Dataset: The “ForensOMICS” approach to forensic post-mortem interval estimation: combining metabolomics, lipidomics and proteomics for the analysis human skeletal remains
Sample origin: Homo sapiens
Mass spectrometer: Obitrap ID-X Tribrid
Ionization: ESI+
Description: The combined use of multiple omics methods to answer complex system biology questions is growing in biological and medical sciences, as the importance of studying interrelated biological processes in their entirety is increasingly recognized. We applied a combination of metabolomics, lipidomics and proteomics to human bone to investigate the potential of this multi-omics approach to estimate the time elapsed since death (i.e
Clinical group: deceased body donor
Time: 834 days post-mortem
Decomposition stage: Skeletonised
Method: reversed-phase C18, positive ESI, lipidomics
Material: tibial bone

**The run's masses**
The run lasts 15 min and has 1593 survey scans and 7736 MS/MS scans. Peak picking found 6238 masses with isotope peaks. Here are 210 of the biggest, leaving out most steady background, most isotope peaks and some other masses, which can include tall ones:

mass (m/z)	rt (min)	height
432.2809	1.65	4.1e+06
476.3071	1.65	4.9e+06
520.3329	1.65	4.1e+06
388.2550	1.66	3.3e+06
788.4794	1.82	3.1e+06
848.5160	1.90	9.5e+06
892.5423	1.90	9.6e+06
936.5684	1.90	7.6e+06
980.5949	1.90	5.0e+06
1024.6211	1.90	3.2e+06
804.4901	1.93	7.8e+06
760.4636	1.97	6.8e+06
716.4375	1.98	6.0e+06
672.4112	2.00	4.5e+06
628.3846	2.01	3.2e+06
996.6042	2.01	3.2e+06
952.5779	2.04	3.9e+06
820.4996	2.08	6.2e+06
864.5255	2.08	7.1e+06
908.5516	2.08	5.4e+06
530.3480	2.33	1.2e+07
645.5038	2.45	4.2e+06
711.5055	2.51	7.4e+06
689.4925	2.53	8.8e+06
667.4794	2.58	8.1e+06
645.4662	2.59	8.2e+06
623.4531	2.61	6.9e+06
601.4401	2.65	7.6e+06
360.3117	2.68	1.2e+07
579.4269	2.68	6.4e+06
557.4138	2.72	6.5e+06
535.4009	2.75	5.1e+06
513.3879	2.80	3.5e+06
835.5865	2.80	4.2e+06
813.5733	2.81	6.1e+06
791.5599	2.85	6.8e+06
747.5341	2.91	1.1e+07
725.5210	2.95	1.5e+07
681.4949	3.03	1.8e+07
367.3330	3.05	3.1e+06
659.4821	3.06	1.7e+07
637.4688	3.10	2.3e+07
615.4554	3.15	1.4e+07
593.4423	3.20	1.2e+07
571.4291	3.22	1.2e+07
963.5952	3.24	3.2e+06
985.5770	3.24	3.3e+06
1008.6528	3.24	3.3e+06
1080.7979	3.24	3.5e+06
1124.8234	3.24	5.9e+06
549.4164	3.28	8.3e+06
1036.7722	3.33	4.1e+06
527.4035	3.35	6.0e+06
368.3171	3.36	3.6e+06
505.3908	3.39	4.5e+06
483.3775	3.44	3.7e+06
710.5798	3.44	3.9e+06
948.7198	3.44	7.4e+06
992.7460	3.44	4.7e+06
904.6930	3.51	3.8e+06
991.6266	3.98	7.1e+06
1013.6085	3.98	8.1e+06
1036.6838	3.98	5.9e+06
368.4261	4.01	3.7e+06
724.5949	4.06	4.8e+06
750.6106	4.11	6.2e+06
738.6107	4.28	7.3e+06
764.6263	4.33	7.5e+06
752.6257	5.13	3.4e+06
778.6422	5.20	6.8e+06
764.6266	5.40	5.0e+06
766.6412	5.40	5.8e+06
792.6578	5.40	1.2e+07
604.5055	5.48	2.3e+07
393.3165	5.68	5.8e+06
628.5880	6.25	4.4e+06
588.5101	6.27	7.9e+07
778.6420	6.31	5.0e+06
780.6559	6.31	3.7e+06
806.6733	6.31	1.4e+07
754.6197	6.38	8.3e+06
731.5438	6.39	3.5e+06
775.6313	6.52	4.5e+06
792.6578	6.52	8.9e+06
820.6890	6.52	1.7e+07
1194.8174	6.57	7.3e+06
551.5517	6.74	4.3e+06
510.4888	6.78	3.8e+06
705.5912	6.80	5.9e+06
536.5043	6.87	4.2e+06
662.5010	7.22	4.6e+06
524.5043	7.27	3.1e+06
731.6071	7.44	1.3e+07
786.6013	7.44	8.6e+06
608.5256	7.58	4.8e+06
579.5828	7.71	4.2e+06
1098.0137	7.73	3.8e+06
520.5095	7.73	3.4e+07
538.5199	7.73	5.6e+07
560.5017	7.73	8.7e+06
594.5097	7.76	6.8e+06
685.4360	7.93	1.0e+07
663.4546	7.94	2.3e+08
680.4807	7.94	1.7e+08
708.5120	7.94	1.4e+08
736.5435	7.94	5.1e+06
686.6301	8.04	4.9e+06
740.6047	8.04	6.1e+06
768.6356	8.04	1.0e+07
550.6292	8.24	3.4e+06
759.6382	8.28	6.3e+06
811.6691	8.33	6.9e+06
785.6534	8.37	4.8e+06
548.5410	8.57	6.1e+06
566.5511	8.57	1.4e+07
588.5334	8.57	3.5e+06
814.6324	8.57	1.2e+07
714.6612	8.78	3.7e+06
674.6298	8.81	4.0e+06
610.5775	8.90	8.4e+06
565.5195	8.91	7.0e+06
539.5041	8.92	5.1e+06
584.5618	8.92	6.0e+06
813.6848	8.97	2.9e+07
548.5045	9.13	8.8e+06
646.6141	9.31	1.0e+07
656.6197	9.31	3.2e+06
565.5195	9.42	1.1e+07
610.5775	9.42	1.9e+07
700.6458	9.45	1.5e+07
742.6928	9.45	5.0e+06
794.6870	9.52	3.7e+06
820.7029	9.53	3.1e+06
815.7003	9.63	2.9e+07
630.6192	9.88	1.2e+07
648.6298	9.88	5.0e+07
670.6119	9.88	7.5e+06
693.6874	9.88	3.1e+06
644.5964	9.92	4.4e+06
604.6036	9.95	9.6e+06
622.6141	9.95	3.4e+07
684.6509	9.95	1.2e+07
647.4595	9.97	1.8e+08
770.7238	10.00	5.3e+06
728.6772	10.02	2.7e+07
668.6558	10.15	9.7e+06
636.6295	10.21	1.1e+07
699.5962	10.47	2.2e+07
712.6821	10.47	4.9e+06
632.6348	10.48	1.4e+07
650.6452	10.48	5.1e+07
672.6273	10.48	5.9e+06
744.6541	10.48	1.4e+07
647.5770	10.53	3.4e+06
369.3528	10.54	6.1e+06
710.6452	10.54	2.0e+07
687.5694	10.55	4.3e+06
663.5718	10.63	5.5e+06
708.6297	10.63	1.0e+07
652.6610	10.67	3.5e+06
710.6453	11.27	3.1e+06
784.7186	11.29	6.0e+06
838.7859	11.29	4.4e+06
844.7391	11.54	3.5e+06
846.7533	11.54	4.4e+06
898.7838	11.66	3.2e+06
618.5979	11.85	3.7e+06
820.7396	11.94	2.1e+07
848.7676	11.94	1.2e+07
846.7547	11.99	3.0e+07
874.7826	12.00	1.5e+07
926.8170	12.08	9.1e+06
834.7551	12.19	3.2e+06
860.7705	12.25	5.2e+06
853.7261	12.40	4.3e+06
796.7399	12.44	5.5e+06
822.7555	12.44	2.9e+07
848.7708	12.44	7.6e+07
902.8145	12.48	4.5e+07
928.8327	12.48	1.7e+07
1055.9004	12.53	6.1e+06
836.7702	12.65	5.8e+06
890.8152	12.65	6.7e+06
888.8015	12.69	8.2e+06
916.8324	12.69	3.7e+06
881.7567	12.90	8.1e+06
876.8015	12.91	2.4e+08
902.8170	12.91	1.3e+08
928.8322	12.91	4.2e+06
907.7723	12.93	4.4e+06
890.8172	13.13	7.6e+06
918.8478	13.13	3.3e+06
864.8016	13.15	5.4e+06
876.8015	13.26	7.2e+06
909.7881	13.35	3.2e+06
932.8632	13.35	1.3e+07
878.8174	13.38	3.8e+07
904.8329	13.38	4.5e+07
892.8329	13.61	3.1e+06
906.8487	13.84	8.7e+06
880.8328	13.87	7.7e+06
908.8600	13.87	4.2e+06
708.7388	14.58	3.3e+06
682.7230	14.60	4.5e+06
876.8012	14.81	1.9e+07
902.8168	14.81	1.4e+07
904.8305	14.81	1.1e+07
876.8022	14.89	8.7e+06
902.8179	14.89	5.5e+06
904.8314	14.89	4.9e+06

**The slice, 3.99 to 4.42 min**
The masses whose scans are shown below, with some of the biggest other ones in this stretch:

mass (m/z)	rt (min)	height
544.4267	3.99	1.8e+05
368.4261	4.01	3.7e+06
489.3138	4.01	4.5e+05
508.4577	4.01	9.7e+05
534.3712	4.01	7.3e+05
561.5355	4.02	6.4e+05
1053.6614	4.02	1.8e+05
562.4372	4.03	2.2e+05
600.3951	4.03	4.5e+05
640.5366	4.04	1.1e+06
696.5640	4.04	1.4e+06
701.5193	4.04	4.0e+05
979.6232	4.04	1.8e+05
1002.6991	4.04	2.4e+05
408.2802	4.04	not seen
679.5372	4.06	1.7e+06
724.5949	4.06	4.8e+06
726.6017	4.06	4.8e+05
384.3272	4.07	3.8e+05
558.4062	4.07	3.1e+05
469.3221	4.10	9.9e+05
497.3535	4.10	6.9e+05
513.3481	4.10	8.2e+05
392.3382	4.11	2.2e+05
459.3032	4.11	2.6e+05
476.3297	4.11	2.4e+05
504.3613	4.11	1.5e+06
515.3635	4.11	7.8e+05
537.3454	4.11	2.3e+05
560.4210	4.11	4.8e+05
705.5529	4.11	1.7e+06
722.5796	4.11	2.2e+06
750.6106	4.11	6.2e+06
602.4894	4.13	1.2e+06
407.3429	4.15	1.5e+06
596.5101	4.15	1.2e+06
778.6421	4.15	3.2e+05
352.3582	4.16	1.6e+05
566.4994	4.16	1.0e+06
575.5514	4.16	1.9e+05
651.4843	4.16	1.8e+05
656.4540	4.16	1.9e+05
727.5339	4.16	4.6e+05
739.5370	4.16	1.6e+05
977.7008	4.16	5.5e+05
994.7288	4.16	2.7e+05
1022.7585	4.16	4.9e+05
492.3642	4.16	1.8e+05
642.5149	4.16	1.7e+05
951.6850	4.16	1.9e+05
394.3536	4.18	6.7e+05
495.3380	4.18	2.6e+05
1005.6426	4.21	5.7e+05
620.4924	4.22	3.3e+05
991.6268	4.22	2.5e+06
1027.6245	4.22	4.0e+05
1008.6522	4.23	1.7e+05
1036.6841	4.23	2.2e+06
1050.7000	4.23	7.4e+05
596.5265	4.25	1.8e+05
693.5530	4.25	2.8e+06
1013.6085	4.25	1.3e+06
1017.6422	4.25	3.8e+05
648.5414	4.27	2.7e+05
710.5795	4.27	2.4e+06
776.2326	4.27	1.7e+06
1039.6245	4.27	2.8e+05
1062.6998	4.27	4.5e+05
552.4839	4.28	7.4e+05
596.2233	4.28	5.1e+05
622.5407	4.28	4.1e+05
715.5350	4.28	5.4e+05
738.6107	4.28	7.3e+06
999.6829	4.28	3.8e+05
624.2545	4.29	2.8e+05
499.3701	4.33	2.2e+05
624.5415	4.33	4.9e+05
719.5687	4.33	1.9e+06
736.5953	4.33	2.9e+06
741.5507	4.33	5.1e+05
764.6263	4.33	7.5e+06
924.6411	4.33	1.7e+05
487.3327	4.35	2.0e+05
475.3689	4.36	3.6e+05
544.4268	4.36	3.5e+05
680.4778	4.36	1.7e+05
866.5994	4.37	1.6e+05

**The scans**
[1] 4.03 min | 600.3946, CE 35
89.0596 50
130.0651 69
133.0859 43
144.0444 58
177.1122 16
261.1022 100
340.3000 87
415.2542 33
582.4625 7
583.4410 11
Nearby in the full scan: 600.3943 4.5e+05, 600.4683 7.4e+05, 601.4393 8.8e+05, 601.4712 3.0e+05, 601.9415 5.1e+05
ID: Small ions: 130.0651 C9H8N+, 89.0596 C4H9O2+. Commonly read as 130.0651 (indole methylene), 89.0596 (polyethylene glycol unit), though other structures fit. The spectrum may be mixed.

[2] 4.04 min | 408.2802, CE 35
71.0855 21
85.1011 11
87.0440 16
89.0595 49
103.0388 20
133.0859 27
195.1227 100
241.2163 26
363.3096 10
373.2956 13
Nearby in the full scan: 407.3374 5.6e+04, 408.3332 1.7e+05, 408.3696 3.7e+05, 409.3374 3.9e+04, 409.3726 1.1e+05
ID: Small ions: 103.0388 C4H7O3+, 89.0595 C4H9O2+, 87.0440 C4H7O2+, 85.1011 C6H13+, 71.0855 C5H11+. Commonly read as 89.0595 (polyethylene glycol unit), though other structures fit.

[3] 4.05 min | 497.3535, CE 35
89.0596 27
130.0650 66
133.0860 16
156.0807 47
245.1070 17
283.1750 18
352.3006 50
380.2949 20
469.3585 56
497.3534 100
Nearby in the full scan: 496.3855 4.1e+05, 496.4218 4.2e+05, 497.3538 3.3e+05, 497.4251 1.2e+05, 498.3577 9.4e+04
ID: Ion formula probably C34H45N2O+. Another ion of the same compound would help confirm this.
Peaks:
- m/z 497.3534 C34H45N2O+ precursor
- m/z 469.3585 C33H45N2+ (loss of CO)
- m/z 380.2949 C26H38NO+
- m/z 352.3006 C25H38N+
- m/z 245.1070 C17H13N2+
- m/z 156.0807 C11H10N+
- m/z 130.0650 C9H8N+

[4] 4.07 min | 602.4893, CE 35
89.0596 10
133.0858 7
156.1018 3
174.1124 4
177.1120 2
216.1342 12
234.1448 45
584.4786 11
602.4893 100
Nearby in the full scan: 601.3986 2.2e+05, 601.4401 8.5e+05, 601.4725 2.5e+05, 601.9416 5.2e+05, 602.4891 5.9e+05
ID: Ion formula probably C36H64N3O4+. This spectrum alone may not be enough to confirm it. The spectrum may be mixed.
Peaks:
- m/z 602.4893 C36H64N3O4+ precursor
- m/z 584.4786 C36H62N3O3+ (loss of H2O)
- m/z 234.1448 C9H20N3O4+
- m/z 216.1342 C9H18N3O3+
- m/z 174.1124 C8H16NO3+
- m/z 156.1018 C8H14NO2+

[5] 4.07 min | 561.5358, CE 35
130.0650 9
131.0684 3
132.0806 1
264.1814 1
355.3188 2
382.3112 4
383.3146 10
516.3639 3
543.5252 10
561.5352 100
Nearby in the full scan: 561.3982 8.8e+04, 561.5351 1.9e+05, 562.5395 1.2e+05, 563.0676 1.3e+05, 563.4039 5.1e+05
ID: Losses from the precursor: H2O to 543.5252. Small ions: 132.0806 C9H10N+, 130.0650 C9H8N+. Commonly read as 130.0650 (indole methylene), though other structures fit.

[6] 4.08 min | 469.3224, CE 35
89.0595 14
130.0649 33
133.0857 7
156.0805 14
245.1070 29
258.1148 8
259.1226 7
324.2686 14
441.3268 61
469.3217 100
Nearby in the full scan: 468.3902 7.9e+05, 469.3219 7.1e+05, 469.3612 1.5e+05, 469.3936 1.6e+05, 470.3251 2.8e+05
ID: Losses from the precursor: CO to 441.3268. Small ions: 156.0805 C11H10N+, 130.0649 C9H8N+, 89.0595 C4H9O2+. Commonly read as 130.0649 (indole methylene), 89.0595 (polyethylene glycol unit), though other structures fit.

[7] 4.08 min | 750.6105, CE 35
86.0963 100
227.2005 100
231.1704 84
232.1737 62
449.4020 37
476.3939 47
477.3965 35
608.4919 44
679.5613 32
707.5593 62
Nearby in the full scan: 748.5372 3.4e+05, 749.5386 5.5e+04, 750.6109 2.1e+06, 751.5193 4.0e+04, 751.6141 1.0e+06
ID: Small ions: 86.0963 C5H12N+. Commonly read as 86.0963 (leucine or isoleucine immonium), though other structures fit.

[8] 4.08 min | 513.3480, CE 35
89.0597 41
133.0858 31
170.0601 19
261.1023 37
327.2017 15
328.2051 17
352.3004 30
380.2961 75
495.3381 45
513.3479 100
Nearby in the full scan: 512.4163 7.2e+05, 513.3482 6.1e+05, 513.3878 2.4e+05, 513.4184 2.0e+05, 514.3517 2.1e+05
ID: Losses from the precursor: H2O to 495.3381. Small ions: 89.0597 C4H9O2+. Commonly read as 89.0597 (polyethylene glycol unit), though other structures fit.

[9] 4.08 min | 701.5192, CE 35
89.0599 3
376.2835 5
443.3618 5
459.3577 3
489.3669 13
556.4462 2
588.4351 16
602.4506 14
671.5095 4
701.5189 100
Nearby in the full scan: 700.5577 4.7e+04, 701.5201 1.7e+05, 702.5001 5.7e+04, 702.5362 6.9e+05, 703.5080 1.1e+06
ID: Ion formula probably C38H70N4NaO6+.
Peaks:
- m/z 701.5189 C38H70N4NaO6+ precursor
- m/z 671.5095 C37H68N4NaO5+ (loss of CH2O)
- m/z 459.3577 C28H47N2O3+
- m/z 376.2835 C23H38NO3+

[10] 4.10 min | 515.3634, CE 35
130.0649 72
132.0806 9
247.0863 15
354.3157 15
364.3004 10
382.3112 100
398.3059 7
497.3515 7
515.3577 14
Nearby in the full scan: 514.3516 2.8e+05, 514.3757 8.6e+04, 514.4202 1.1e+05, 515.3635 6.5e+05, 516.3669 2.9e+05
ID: Ion formula probably C34H47N2O2+.
Peaks:
- m/z 515.3577 C34H47N2O2+ precursor
- m/z 497.3515 C34H45N2O+ (loss of H2O)
- m/z 398.3059 C26H40NO2+
- m/z 382.3112 C26H40NO+
- m/z 364.3004 C26H38N+
- m/z 354.3157 C25H40N+
- m/z 247.0863 C16H11N2O+
- m/z 132.0806 C9H10N+
- m/z 130.0649 C9H8N+

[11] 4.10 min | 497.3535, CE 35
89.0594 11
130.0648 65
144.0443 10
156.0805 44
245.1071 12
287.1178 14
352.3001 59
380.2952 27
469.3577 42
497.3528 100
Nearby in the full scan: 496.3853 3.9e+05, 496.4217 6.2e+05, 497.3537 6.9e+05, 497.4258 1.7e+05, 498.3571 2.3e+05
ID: Ion formula probably C34H45N2O+. Another ion of the same compound would help confirm this.
Peaks:
- m/z 497.3528 C34H45N2O+ precursor
- m/z 469.3577 C33H45N2+ (loss of CO)
- m/z 380.2952 C26H38NO+
- m/z 352.3001 C25H38N+
- m/z 287.1178 C19H15N2O+
- m/z 245.1071 C17H13N2+
- m/z 156.0805 C11H10N+
- m/z 144.0443 C9H6NO+
- m/z 130.0648 C9H8N+

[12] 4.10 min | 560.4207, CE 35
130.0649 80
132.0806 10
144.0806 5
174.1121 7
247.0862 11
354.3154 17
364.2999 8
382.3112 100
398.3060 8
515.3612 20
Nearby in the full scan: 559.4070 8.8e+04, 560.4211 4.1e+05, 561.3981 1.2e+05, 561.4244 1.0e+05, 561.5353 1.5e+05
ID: Losses from the precursor: C2H7N to 515.3612. Small ions: 174.1121 C8H16NO3+, 132.0806 C9H10N+, 130.0649 C9H8N+. Commonly read as 130.0649 (indole methylene), though other structures fit.

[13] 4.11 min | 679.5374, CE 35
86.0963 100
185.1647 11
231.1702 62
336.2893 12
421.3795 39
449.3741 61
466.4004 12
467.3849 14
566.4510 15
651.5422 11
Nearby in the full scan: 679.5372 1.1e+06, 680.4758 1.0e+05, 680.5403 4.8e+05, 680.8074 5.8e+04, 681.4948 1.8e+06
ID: Appears at about the same time as scan 9, and the two masses fit one molecule, C38H70N4O6, as [M+Na]+ there and [M+H]+ here. The ion is then C38H71N4O6+.
Peaks:
- m/z 651.5422 C37H71N4O5+ (loss of CO)
- m/z 566.4510 C32H60N3O5+
- m/z 467.3849 C27H51N2O4+
- m/z 466.4004 C27H52N3O3+
- m/z 449.3741 C27H49N2O3+
- m/z 421.3795 C26H49N2O2+
- m/z 336.2893 C21H38NO2+
- m/z 231.1702 C11H23N2O3+
- m/z 185.1647 C10H21N2O+
- m/z 86.0963 C5H12N+

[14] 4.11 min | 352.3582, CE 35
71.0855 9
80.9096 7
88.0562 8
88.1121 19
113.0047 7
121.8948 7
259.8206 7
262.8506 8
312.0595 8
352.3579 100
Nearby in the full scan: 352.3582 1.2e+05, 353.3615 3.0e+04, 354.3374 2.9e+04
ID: Tentatively amylamine-C18:1, CCCCCCCCC=CCCCCCCCC(=O)NCCCCC or a related isomer (C23H45NO, [M+H]+).

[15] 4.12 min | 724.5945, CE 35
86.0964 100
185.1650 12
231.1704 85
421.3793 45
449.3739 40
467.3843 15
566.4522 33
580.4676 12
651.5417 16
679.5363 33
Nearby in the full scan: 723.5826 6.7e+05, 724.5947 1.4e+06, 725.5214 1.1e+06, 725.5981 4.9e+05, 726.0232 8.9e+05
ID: Losses from the precursor: C2H7N to 679.5363. Small ions: 86.0964 C5H12N+. Commonly read as 86.0964 (leucine or isoleucine immonium), though other structures fit.

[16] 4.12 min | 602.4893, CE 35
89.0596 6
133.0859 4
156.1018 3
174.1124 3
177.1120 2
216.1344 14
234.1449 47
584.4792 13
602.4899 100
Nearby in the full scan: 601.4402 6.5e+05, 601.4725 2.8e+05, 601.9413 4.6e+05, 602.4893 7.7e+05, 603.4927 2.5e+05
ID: Ion C36H64N3O4+; neutral C36H63N3O4, RDBE 7; structure open.
Peaks:
- m/z 602.4899 C36H64N3O4+ precursor
- m/z 584.4792 C36H62N3O3+ (loss of H2O)
- m/z 234.1449 C9H20N3O4+
- m/z 216.1344 C9H18N3O3+
- m/z 174.1124 C8H16NO3+
- m/z 156.1018 C8H14NO2+

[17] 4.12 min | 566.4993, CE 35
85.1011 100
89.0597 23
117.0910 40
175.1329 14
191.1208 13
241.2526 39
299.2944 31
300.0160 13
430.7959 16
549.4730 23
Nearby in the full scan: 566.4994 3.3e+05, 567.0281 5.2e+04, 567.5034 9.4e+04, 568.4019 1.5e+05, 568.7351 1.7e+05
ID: C31H68NO7+; most likely C31H64O7 as [M+NH4]+. No structure assigned. Likely class: Organooxygen compounds.
Possible structures for C31H64O7 [M+NH4]+ (probability):
- CCCCCCCCCCCCCOCC(C)OCC(C)OCC(C)OCC(C)OCC(C)OCC(C)O (in silico): 0.18
- not listed: 0.82
Peaks:
- m/z 549.4730 C31H65O7+ (loss of NH3)
- m/z 299.2944 C19H39O2+
- m/z 241.2526 C16H33O+
- m/z 175.1329 C9H19O3+
- m/z 117.0910 C6H13O2+
- m/z 85.1011 C6H13+

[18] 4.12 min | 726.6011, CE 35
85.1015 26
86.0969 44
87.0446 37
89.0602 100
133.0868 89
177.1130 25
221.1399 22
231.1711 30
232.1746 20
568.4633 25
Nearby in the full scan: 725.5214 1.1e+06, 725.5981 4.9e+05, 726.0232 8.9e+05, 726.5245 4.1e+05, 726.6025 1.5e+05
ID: Small ions: 89.0602 C4H9O2+, 87.0446 C4H7O2+, 86.0969 C5H12N+, 85.1015 C6H13+. Commonly read as 89.0602 (polyethylene glycol unit), 86.0969 (leucine or isoleucine immonium), though other structures fit. The spectrum may be mixed.

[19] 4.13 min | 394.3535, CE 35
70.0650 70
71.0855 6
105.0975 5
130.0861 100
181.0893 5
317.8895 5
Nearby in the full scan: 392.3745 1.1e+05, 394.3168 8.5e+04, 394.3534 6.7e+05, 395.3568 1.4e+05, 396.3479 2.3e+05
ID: Small ions: 130.0861 C6H12NO2+, 71.0855 C5H11+, 70.0650 C4H8N+. Commonly read as 70.0650 (proline immonium), though other structures fit.

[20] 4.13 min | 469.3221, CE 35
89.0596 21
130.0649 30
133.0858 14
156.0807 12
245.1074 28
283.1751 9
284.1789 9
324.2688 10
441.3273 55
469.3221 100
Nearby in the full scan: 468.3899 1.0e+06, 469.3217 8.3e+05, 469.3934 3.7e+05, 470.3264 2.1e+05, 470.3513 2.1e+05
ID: Losses from the precursor: CO to 441.3273. Small ions: 156.0807 C11H10N+, 130.0649 C9H8N+, 89.0596 C4H9O2+. Commonly read as 130.0649 (indole methylene), 89.0596 (polyethylene glycol unit), though other structures fit.

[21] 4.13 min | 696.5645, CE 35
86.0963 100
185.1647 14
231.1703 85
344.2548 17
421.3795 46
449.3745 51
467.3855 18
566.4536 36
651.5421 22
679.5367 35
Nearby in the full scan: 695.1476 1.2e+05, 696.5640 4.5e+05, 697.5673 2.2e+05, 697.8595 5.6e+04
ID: Comes out with scan 9, and together they fit one molecule, C38H70N4O6, as [M+Na]+ there and [M+NH4]+ here. That would make the ion C38H74N5O6+.
Peaks:
- m/z 679.5367 C38H71N4O6+ (loss of NH3)
- m/z 651.5421 C37H71N4O5+ (loss of CH3NO)
- m/z 566.4536 C32H60N3O5+
- m/z 467.3855 C27H51N2O4+
- m/z 449.3745 C27H49N2O3+
- m/z 421.3795 C26H49N2O2+
- m/z 344.2548 C17H34N3O4+
- m/z 231.1703 C11H23N2O3+
- m/z 185.1647 C10H21N2O+
- m/z 86.0963 C5H12N+

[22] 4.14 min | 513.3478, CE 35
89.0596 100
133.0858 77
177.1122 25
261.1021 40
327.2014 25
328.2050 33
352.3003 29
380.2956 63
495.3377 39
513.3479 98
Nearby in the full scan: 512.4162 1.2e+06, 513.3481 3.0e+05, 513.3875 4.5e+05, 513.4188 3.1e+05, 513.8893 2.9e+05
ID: Losses from the precursor: H2O to 495.3377. Small ions: 89.0596 C4H9O2+. Commonly read as 89.0596 (polyethylene glycol unit), though other structures fit. The spectrum may be mixed.

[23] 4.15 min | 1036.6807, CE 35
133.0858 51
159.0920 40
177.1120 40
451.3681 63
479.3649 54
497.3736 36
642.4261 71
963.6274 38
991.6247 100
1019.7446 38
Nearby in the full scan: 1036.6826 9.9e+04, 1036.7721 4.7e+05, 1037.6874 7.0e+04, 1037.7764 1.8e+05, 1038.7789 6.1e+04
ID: Small ions: 159.0920 C10H11N2+. Commonly read as 159.0920 (tryptophan immonium), though other structures fit. The spectrum may be mixed.

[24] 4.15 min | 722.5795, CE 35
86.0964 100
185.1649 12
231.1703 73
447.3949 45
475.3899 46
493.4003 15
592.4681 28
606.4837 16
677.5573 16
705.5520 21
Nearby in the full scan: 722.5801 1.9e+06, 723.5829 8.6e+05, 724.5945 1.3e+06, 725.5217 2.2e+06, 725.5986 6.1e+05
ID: C40H76N5O6+; most likely C40H72N4O6 as [M+NH4]+. No structure assigned.
Peaks:
- m/z 705.5520 C40H73N4O6+ (loss of NH3)
- m/z 677.5573 C39H73N4O5+ (loss of CH3NO)
- m/z 606.4837 C35H64N3O5+
- m/z 592.4681 C34H62N3O5+
- m/z 493.4003 C29H53N2O4+
- m/z 475.3899 C29H51N2O3+
- m/z 447.3949 C28H51N2O2+
- m/z 231.1703 C11H23N2O3+
- m/z 185.1649 C10H21N2O+
- m/z 86.0964 C5H12N+

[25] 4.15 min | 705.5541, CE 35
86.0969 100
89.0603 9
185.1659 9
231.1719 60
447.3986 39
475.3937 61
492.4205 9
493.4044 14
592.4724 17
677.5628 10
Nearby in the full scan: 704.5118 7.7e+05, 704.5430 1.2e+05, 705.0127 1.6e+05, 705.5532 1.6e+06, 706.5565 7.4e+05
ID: Elutes with scan 24, and together they fit one molecule, C40H72N4O6, as [M+NH4]+ there and [M+H]+ here. So this ion is probably C40H73N4O6+.
Peaks:
- m/z 592.4724 C39H62NO3+
- m/z 231.1719 C14H21N3+•
- m/z 86.0969 C5H12N+

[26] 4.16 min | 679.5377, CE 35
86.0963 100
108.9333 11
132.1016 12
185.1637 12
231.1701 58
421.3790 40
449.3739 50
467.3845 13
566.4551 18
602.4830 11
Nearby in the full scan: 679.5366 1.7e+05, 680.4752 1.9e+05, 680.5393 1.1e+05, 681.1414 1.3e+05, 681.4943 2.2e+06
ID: Comes out with scan 21, and the two masses fit one molecule, C38H70N4O6, as [M+NH4]+ there and [M+H]+ here. So this ion is probably C38H71N4O6+.
Peaks:
- m/z 467.3845 C27H51N2O4+
- m/z 449.3739 C27H49N2O3+
- m/z 421.3790 C26H49N2O2+
- m/z 231.1701 C11H23N2O3+
- m/z 132.1016 C6H14NO2+
- m/z 86.0963 C5H12N+

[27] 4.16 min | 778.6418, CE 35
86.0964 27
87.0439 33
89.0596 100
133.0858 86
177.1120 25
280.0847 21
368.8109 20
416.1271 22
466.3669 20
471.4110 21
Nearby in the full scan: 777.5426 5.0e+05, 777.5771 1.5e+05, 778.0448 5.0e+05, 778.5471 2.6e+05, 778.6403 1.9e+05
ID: Small ions: 89.0596 C4H9O2+, 87.0439 C4H7O2+, 86.0964 C5H12N+. Commonly read as 89.0596 (polyethylene glycol unit), 86.0964 (leucine or isoleucine immonium), though other structures fit. The spectrum may be mixed.

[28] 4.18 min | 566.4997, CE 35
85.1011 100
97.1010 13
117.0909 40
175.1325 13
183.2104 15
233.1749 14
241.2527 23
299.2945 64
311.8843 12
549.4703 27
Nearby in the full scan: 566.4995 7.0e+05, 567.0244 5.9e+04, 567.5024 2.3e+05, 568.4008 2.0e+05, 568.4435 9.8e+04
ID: C31H68NO7+; most likely C31H64O7 as [M+NH4]+. No structure assigned. Likely class: Organooxygen compounds.
Possible structures for C31H64O7 [M+NH4]+ (probability):
- CCCCCCCCCCCCCOCC(C)OCC(C)OCC(C)OCC(C)OCC(C)OCC(C)O (in silico): 0.18
- not listed: 0.82
Peaks:
- m/z 549.4703 C31H65O7+ (loss of NH3)
- m/z 299.2945 C19H39O2+
- m/z 241.2527 C16H33O+
- m/z 233.1749 C12H25O4+
- m/z 183.2104 C13H27+
- m/z 175.1325 C9H19O3+
- m/z 117.0909 C6H13O2+
- m/z 97.1010 C7H13+
- m/z 85.1011 C6H13+

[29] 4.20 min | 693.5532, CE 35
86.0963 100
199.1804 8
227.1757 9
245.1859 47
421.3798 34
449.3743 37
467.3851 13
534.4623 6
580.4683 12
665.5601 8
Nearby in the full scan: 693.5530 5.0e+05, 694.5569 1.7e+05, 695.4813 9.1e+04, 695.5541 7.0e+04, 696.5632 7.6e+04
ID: C39H73N4O6+; most likely C39H72N4O6 as [M+H]+. No structure assigned. Likely class: Peptidomimetics.
Peaks:
- m/z 580.4683 C33H62N3O5+
- m/z 534.4623 C32H60N3O3+
- m/z 467.3851 C27H51N2O4+
- m/z 449.3743 C27H49N2O3+
- m/z 421.3798 C26H49N2O2+
- m/z 245.1859 C12H25N2O3+
- m/z 227.1757 C12H23N2O2+
- m/z 199.1804 C11H23N2O+
- m/z 86.0963 C5H12N+

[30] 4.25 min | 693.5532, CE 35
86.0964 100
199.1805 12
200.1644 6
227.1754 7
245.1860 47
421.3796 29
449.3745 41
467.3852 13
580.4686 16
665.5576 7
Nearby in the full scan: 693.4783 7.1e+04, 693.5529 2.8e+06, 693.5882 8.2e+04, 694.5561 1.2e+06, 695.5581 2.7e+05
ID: C39H73N4O6+; most likely C39H72N4O6 as [M+H]+. No structure assigned. Likely class: Peptidomimetics.
Peaks:
- m/z 665.5576 C38H73N4O5+ (loss of CO)
- m/z 580.4686 C33H62N3O5+
- m/z 467.3852 C27H51N2O4+
- m/z 449.3745 C27H49N2O3+
- m/z 421.3796 C26H49N2O2+
- m/z 245.1860 C12H25N2O3+
- m/z 227.1754 C12H23N2O2+
- m/z 200.1644 C11H22NO2+
- m/z 199.1805 C11H23N2O+
- m/z 86.0964 C5H12N+

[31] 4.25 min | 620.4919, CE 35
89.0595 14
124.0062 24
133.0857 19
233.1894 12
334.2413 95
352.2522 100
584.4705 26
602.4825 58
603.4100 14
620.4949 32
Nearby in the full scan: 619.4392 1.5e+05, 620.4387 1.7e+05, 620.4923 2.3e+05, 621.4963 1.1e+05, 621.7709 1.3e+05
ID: C34H70NO6S+; most likely C34H69NO6S as [M+H]+. No structure assigned. Likely class: Fatty Acyls.
Peaks:
- m/z 620.4949 C34H70NO6S+ precursor
- m/z 602.4825 C34H68NO5S+ (loss of H2O)
- m/z 584.4705 C34H66NO4S+ (loss of 2 H2O)
- m/z 352.2522 C17H38NO4S+
- m/z 334.2413 C17H36NO3S+
- m/z 233.1894 C16H25O+
- m/z 124.0062 C2H6NO3S+

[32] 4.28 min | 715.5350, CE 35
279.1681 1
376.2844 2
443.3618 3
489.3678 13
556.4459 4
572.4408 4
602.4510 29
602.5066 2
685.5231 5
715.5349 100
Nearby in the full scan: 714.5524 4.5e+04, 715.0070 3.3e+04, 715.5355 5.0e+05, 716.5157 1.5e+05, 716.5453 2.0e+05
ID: Ion formula probably C39H72N4NaO6+.
Peaks:
- m/z 715.5349 C39H72N4NaO6+ precursor
- m/z 685.5231 C38H70N4NaO5+ (loss of CH2O)
- m/z 376.2844 C23H38NO3+
- m/z 279.1681 C13H24N2NaO3+

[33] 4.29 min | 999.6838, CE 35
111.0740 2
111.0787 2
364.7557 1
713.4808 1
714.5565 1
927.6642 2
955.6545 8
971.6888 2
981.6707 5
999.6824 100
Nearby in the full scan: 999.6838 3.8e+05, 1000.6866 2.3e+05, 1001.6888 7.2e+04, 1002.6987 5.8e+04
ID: Losses from the precursor: H2O to 981.6707, CO to 971.6888.

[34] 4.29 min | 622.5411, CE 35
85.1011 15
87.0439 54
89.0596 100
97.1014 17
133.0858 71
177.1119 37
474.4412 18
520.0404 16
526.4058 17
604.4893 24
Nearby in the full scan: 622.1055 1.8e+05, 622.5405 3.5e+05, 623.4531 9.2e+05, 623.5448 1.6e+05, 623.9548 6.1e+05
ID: Small ions: 97.1014 C7H13+, 89.0596 C4H9O2+, 87.0439 C4H7O2+, 85.1011 C6H13+. Commonly read as 89.0596 (polyethylene glycol unit), though other structures fit. The spectrum may be mixed.

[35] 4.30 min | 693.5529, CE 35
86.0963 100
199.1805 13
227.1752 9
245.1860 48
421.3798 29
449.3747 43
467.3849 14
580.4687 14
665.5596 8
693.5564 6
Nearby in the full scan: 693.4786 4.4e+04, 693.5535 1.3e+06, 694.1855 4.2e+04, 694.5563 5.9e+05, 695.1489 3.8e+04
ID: C39H73N4O6+; most likely C39H72N4O6 as [M+H]+. No structure assigned. Likely class: Peptidomimetics.
Peaks:
- m/z 693.5564 C39H73N4O6+ precursor
- m/z 665.5596 C38H73N4O5+ (loss of CO)
- m/z 580.4687 C33H62N3O5+
- m/z 467.3849 C27H51N2O4+
- m/z 449.3747 C27H49N2O3+
- m/z 421.3798 C26H49N2O2+
- m/z 245.1860 C12H25N2O3+
- m/z 227.1752 C12H23N2O2+
- m/z 199.1805 C11H23N2O+
- m/z 86.0963 C5H12N+

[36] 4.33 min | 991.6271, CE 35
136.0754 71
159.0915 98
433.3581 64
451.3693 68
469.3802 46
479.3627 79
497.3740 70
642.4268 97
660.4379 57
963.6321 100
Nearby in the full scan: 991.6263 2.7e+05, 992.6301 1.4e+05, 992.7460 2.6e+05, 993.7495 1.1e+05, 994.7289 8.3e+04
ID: Ion formula probably C58H83N6O8+.
Peaks:
- m/z 963.6321 C57H83N6O7+ (loss of CO)
- m/z 660.4379 C40H58N3O5+
- m/z 642.4268 C40H56N3O4+
- m/z 497.3740 C31H49N2O3+
- m/z 479.3627 C31H47N2O2+
- m/z 469.3802 C30H49N2O2+
- m/z 451.3693 C30H47N2O+
- m/z 433.3581 C30H45N2+
- m/z 159.0915 C10H11N2+
- m/z 136.0754 C8H10NO+

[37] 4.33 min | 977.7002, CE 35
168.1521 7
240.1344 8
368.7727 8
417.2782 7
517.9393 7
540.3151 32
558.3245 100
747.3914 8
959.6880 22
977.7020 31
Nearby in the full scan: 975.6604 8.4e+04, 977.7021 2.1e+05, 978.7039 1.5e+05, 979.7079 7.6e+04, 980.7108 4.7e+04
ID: Losses from the precursor: H2O to 959.6880.

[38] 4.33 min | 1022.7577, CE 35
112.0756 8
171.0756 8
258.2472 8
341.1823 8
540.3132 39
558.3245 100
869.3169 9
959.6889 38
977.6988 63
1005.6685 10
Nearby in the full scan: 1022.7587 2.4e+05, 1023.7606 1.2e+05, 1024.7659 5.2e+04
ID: Losses from the precursor: C2H7N to 977.6988. Small ions: 112.0756 C6H10NO+.

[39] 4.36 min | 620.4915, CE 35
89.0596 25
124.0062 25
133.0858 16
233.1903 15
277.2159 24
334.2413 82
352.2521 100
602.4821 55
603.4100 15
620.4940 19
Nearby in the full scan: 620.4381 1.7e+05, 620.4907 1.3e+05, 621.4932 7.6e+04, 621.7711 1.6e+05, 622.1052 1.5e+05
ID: C34H70NO6S+; most likely C34H69NO6S as [M+H]+. No structure assigned. Likely class: Fatty Acyls.
Peaks:
- m/z 620.4940 C34H70NO6S+ precursor
- m/z 602.4821 C34H68NO5S+ (loss of H2O)
- m/z 352.2521 C17H38NO4S+
- m/z 334.2413 C17H36NO3S+
- m/z 277.2159 C18H29O2+
- m/z 233.1903 C16H25O+
- m/z 124.0062 C2H6NO3S+

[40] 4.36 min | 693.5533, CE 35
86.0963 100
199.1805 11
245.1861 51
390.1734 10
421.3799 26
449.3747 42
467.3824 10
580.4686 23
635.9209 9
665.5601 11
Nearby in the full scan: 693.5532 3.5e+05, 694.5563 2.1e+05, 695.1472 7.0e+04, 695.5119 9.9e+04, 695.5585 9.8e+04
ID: C39H73N4O6+; most likely C39H72N4O6 as [M+H]+. No structure assigned. Likely class: Peptidomimetics.
Peaks:
- m/z 580.4686 C33H62N3O5+
- m/z 467.3824 C27H51N2O4+
- m/z 449.3747 C27H49N2O3+
- m/z 421.3799 C26H49N2O2+
- m/z 245.1861 C12H25N2O3+
- m/z 199.1805 C11H23N2O+
- m/z 86.0963 C5H12N+

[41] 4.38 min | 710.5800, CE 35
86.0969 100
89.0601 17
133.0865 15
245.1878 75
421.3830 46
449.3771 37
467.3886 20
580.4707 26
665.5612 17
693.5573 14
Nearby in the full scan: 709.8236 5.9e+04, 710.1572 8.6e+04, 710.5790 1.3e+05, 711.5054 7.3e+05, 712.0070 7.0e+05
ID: Elutes with scan 29, and together they fit one molecule, C39H72N4O6, as [M+H]+ there and [M+NH4]+ here. That would make the ion C39H76N5O6+.
Peaks:
- m/z 245.1878 C15H23N3+•
- m/z 86.0969 C5H12N+

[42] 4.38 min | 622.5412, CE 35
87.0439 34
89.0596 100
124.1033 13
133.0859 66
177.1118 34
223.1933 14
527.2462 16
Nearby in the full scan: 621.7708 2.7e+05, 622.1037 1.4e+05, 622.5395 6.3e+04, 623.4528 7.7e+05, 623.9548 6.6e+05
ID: Small ions: 89.0596 C4H9O2+, 87.0439 C4H7O2+. Commonly read as 89.0596 (polyethylene glycol unit), though other structures fit. The spectrum may be mixed.

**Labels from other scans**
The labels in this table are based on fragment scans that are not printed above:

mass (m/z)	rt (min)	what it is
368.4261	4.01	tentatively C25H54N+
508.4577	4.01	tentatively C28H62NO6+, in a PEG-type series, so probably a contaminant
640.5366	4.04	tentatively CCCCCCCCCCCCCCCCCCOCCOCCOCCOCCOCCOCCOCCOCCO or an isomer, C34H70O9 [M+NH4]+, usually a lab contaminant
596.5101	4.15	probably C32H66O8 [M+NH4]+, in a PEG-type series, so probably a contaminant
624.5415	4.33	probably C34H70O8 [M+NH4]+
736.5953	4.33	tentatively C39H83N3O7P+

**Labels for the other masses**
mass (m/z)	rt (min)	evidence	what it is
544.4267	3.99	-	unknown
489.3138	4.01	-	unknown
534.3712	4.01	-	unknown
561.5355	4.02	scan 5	unknown
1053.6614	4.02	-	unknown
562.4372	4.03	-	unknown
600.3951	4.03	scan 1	unknown
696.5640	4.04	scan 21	probably C38H70N4O6 [M+NH4]+
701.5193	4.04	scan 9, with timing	probably [M+Na]+ of the molecule that gives 696.5640 (C38H70N4O6)
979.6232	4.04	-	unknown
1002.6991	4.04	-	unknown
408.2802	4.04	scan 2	unknown
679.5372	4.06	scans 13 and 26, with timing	probably [M+H]+ of the molecule that gives 696.5640 (C38H70N4O6)
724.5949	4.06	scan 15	unknown
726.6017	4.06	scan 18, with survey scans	probably an isotope peak of 724.5949
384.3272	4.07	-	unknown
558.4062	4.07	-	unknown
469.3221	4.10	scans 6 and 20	unknown
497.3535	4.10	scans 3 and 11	tentatively C34H45N2O+
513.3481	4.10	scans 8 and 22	unknown
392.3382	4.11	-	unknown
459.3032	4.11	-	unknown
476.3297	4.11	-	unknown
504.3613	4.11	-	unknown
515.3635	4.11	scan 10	tentatively C34H47N2O2+
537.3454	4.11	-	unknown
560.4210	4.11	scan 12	unknown
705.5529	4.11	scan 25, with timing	probably [M+H]+ of the molecule that gives 722.5796 (C40H72N4O6)
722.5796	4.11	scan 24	probably C40H72N4O6 [M+NH4]+
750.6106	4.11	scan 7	unknown
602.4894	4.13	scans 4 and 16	tentatively C36H64N3O4+ (the spectrum may be mixed)
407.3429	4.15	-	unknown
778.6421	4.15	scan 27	unknown
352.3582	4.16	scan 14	tentatively amylamine-C18:1 or an isomer, C23H45NO [M+H]+, usually a lab contaminant
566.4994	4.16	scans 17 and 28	probably C31H64O7 [M+NH4]+
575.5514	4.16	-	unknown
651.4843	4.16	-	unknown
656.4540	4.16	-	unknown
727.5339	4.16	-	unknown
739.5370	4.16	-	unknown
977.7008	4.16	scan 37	unknown
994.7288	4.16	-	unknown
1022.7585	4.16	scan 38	unknown
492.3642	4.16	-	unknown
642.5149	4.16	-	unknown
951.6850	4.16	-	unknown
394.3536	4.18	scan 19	unknown
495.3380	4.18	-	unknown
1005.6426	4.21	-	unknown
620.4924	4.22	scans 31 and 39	probably C34H69NO6S [M+H]+
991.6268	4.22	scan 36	tentatively C58H83N6O8+
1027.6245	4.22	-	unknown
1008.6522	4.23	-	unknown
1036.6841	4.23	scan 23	unknown
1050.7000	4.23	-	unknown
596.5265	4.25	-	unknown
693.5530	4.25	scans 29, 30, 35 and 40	probably C39H72N4O6 [M+H]+
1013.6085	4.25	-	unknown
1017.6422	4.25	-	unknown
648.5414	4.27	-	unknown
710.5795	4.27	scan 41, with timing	probably [M+NH4]+ of the molecule that gives 693.5530 (C39H72N4O6)
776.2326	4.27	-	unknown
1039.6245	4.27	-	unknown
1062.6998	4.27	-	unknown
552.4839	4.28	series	probably an ethoxylated polymer, in a series 44.026 Da apart in neutral mass
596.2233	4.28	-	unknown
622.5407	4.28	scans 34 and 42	unknown
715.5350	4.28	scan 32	tentatively C39H72N4NaO6+
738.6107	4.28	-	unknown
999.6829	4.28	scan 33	unknown
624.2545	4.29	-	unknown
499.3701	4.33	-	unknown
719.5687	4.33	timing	probably [M+H]+ of the molecule that gives 736.5953 (tentatively C39H79N2O7P)
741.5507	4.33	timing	probably [M+Na]+ of the molecule that gives 736.5953 (tentatively C39H79N2O7P)
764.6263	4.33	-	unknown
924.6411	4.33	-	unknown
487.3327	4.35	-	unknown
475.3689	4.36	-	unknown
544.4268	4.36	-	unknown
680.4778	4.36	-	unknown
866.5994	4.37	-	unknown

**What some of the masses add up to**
- At 4.04 min, 3 masses probably come from one molecule, C38H70N4O6: 696.5640 [M+NH4]+, 679.5372 [M+H]+ and 701.5193 [M+Na]+.
- At 4.11 min, 2 masses probably come from one molecule, C40H72N4O6: 722.5796 [M+NH4]+ and 705.5529 [M+H]+.
- At 4.25 min, 2 masses probably come from one molecule, C39H72N4O6: 693.5530 [M+H]+ and 710.5795 [M+NH4]+.
- At 4.33 min, 3 masses probably come from one molecule, C39H79N2O7P: 736.5953 [M+NH4]+, 719.5687 [M+H]+ and 741.5507 [M+Na]+.